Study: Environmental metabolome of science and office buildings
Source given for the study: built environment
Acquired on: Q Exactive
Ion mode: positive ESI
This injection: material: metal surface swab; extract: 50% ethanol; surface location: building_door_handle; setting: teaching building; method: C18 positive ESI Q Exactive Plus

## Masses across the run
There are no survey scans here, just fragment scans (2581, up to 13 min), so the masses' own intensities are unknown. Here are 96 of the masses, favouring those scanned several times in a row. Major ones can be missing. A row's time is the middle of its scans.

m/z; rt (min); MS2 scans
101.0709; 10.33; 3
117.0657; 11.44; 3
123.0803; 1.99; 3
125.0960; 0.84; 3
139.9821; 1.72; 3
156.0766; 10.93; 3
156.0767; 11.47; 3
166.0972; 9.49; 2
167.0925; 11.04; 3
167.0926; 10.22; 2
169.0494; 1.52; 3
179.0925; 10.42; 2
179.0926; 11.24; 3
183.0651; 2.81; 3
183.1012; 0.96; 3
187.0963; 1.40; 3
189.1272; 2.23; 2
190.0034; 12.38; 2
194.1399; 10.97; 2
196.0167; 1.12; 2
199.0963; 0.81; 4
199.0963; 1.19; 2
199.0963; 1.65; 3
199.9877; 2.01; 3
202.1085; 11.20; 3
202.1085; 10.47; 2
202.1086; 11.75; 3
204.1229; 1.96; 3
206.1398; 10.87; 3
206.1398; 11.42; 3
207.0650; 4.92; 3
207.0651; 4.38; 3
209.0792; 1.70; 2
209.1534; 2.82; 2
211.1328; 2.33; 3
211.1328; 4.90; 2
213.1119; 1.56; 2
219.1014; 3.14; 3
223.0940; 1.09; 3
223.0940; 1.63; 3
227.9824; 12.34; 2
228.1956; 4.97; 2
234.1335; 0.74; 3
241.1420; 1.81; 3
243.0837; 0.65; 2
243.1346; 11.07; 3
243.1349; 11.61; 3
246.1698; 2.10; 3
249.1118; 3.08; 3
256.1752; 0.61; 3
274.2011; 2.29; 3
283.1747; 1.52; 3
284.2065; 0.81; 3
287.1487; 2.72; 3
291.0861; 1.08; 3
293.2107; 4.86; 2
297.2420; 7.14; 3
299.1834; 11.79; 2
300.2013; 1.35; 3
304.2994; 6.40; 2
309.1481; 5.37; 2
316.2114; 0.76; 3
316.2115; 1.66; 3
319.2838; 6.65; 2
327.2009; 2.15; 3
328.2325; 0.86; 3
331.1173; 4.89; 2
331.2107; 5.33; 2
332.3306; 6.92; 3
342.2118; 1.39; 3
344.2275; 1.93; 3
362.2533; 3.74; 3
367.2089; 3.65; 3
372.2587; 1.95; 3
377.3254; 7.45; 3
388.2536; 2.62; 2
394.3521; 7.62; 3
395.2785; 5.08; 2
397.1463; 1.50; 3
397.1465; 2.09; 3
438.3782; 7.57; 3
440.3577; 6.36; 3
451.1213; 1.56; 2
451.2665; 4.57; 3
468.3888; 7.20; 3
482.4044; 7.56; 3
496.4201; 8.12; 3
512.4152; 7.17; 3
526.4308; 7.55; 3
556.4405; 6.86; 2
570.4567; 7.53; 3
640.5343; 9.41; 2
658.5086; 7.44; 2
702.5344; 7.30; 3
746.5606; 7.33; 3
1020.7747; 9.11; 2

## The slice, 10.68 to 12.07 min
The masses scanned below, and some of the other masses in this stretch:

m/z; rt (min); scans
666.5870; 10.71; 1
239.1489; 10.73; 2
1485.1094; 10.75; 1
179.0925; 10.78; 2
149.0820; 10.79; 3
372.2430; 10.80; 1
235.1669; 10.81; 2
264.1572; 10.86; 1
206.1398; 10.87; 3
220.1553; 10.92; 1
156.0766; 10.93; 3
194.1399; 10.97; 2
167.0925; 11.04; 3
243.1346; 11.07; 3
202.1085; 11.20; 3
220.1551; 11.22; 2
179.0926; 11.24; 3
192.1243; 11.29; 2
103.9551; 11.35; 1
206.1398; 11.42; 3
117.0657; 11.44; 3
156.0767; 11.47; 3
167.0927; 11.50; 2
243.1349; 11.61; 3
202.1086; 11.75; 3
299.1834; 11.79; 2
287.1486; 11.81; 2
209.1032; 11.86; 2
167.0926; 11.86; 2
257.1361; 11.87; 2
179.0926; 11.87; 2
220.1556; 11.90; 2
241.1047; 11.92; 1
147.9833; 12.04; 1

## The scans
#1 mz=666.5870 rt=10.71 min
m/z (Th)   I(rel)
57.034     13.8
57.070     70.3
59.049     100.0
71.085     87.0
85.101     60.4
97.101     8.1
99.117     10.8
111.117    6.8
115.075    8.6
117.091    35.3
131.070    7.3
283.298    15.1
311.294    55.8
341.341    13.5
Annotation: Tentative composition C37H80NO8+. The call may need more than this one scan. (p = 0.53).
Assigned peaks: m/z 341.341 C22H45O2+; m/z 311.294 C20H39O2+; m/z 131.070 C6H11O3+; m/z 117.091 C6H13O2+; m/z 115.075 C6H11O2+; m/z 111.117 C8H15+; m/z 99.117 C7H15+; m/z 97.101 C7H13+; m/z 85.101 C6H13+; m/z 71.085 C5H11+; m/z 59.049 C3H7O+; m/z 57.070 C4H9+; m/z 57.034 C3H5O+

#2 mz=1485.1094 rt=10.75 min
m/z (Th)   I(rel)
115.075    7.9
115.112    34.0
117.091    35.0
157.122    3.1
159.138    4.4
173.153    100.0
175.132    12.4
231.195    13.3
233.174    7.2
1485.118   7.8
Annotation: Fragments with one fitting formula: 173.153 C10H21O2+, 117.091 C6H13O2+, 115.112 C7H15O+, 115.075 C6H11O2+.

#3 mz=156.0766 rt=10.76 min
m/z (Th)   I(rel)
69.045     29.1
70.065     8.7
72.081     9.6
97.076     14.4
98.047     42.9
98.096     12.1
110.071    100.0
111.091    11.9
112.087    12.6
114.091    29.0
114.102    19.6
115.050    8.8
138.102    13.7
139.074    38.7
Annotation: Likely histidine, NC(Cc1c[nH]cn1)C(=O)O (C6H9N3O2, [M+H]+). (p = 0.75).
Structure candidates for C6H9N3O2 [M+H]+, most likely first: histidine, NC(Cc1c[nH]cn1)C(=O)O (75%); not listed (25%)
Assigned peaks: m/z 139.074 C6H9N3O+•; m/z 115.050 C4H7N2O2+ (C2H3N lost); m/z 112.087 C5H10N3+ (CO2 lost); m/z 110.071 C5H8N3+ histidine immonium; m/z 97.076 C5H9N2+ (CHNO2 lost); m/z 72.081 C4H10N+ (C2N2O2 lost); m/z 70.065 C4H8N+ (C2H2N2O2 lost); m/z 69.045 C3H5N2+ (C3H5NO2 lost)

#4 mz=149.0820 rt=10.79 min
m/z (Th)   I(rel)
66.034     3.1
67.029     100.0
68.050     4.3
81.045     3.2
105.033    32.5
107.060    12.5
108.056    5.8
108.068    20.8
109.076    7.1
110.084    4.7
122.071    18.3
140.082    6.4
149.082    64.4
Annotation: Likely formula C7H8N4 ([M+H]+, ion C7H9N4+). (p = 0.80).
Structure candidates for C7H8N4 [M+H]+, most likely first: (4,6-Dimethylpyrimidin-2-yl)cyanamide, Cc1cc(C)nc(NC#N)n1 (9%); (2,6-dimethylpyrimidin-4-yl)cyanamide, Cc1cc(NC#N)nc(C)n1 (9%); 5,7-dimethyl-[1,2,4]triazolo[1,5-a]pyrimidine, Cc1cc(C)n2ncnc2n1 (6%); not listed (76%)
Assigned peaks: m/z 149.082 C7H9N4+ precursor; m/z 122.071 C6H8N3+ (HCN lost); m/z 109.076 C6H9N2+ (CN2 lost); m/z 108.068 C6H8N2+•; m/z 108.056 C5H6N3+ (C2H3N lost); m/z 107.060 C6H7N2+ (CH2N2 lost); m/z 68.050 C4H6N+ (C3H3N3 lost); m/z 67.029 C3H3N2+ (C4H6N2 lost)

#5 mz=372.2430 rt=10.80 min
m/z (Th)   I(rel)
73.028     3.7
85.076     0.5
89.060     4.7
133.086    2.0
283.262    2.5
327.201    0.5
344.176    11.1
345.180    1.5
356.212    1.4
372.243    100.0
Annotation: Tentative composition C25H30N3+.

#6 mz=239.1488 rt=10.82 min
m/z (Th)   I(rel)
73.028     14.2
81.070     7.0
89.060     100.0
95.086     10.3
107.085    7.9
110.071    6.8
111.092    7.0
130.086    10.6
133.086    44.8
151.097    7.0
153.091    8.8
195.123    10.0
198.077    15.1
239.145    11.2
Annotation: Likely pentaethylene glycol, OCCOCCOCCOCCOCCO (C10H22O6, [M+H]+). (p = 0.84).
Structure candidates for C10H22O6 [M+H]+, most likely first: pentaethylene glycol, OCCOCCOCCOCCOCCO (84%); not listed (16%)
Assigned peaks: m/z 195.123 C8H19O5+ (C2H4O lost); m/z 153.091 C9H13O2+; m/z 151.097 C6H15O4+ (piece *OCCOCCOCCO); m/z 133.086 C6H13O3+ (piece *CCOCCOCCO); m/z 107.085 C8H11+; m/z 95.086 C7H11+; m/z 89.060 C4H9O2+ (piece *CCOCCO); m/z 81.070 C6H9+; m/z 73.028 C3H5O2+

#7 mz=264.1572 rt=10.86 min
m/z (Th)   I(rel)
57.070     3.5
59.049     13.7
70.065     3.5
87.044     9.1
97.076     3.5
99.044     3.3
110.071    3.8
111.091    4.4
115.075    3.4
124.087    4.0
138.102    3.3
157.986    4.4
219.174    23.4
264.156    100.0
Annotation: Fragments with one fitting formula: 115.075 C6H11O2+, 111.091 C6H11N2+, 99.044 C5H7O2+, 97.076 C5H9N2+, 87.044 C4H7O2+, 70.065 C4H8N+, 59.049 C3H7O+, 57.070 C4H9+. Possible markers: 70.065 (proline immonium).

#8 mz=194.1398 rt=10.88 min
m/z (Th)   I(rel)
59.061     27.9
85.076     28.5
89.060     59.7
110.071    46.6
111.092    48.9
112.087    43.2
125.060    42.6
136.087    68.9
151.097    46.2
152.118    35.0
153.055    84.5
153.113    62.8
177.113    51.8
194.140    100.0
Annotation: Tentative composition C9H16N5+. (p = 0.88).
Assigned peaks: m/z 194.140 C9H16N5+ precursor; m/z 153.113 C7H13N4+ (C2H3N lost); m/z 152.118 C8H14N3+ (CH2N2 lost); m/z 151.097 C7H11N4+ (C2H5N lost); m/z 136.087 C7H10N3+ (C2H6N2 lost); m/z 112.087 C5H10N3+ (C4H6N2 lost); m/z 111.092 C6H11N2+ (C3H5N3 lost); m/z 110.071 C5H8N3+ (C4H8N2 lost); m/z 85.076 C4H9N2+ (C5H7N3 lost); m/z 59.061 C2H7N2+ (C7H9N3 lost)

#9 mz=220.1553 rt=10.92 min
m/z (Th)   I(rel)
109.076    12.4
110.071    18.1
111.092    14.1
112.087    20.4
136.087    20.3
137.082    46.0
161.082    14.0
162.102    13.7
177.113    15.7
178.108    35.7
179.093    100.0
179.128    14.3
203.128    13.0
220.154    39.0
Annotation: Tentative composition C11H18N5+. (p = 0.52).
Assigned peaks: m/z 220.154 C11H18N5+ precursor; m/z 203.128 C11H15N4+ (NH3 lost); m/z 178.108 C8H12N5+ (C3H6 lost); m/z 162.102 C9H12N3+ (C2H6N2 lost); m/z 161.082 C8H9N4+ (C3H9N lost); m/z 137.082 C6H9N4+ (C5H9N lost); m/z 136.087 C7H10N3+ (C4H8N2 lost); m/z 112.087 C5H10N3+ (C6H8N2 lost); m/z 111.092 C6H11N2+ (C5H7N3 lost); m/z 110.071 C5H8N3+ (C6H10N2 lost); m/z 109.076 C6H9N2+ (C5H9N3 lost)

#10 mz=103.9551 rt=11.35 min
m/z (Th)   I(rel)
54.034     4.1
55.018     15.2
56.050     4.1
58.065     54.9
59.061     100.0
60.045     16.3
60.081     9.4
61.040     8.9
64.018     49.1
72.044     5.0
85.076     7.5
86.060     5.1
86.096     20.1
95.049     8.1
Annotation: Unknown.

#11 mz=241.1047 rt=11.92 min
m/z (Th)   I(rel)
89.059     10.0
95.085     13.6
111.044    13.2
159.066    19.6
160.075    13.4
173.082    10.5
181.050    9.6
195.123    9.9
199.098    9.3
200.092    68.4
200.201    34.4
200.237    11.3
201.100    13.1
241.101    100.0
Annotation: Fragments with one fitting formula: 173.082 C9H9N4+, 159.066 C8H7N4+, 95.085 C7H11+, 89.059 C4H9O2+.

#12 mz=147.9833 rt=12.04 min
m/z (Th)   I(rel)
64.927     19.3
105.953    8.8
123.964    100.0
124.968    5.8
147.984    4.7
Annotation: Reads as inorganic or metal-containing ion. (p = 0.80)

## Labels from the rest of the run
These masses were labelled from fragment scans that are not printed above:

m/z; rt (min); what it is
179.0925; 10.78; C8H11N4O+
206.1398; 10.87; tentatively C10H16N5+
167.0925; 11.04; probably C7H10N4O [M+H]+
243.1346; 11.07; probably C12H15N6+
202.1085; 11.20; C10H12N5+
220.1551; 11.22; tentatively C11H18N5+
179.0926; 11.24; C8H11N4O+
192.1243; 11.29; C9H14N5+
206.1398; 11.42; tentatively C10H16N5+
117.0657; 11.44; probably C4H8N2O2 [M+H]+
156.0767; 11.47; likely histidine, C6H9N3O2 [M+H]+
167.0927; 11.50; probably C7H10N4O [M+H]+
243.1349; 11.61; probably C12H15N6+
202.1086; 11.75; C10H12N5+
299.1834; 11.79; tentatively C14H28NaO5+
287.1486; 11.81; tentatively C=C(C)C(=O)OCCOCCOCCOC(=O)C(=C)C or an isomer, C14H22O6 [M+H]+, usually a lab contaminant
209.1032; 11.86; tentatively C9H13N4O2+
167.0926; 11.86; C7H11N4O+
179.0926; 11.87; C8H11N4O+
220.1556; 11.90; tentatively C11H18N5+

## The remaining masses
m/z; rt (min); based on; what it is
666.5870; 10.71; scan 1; tentatively C37H80NO8+
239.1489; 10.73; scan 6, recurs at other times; likely pentaethylene glycol, C10H22O6 [M+H]+, usually a lab contaminant (perhaps background, or a peak's tail)
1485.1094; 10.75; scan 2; not assigned
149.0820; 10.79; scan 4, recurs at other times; probably C7H8N4 [M+H]+ (perhaps background, or a peak's tail)
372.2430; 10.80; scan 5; tentatively C25H30N3+
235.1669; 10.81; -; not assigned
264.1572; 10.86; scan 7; not assigned
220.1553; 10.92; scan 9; tentatively C11H18N5+
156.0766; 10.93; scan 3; likely histidine, C6H9N3O2 [M+H]+
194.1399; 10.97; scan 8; tentatively C9H16N5+
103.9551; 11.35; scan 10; not assigned
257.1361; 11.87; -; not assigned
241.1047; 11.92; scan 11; not assigned
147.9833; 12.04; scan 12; probably an inorganic or metal-containing ion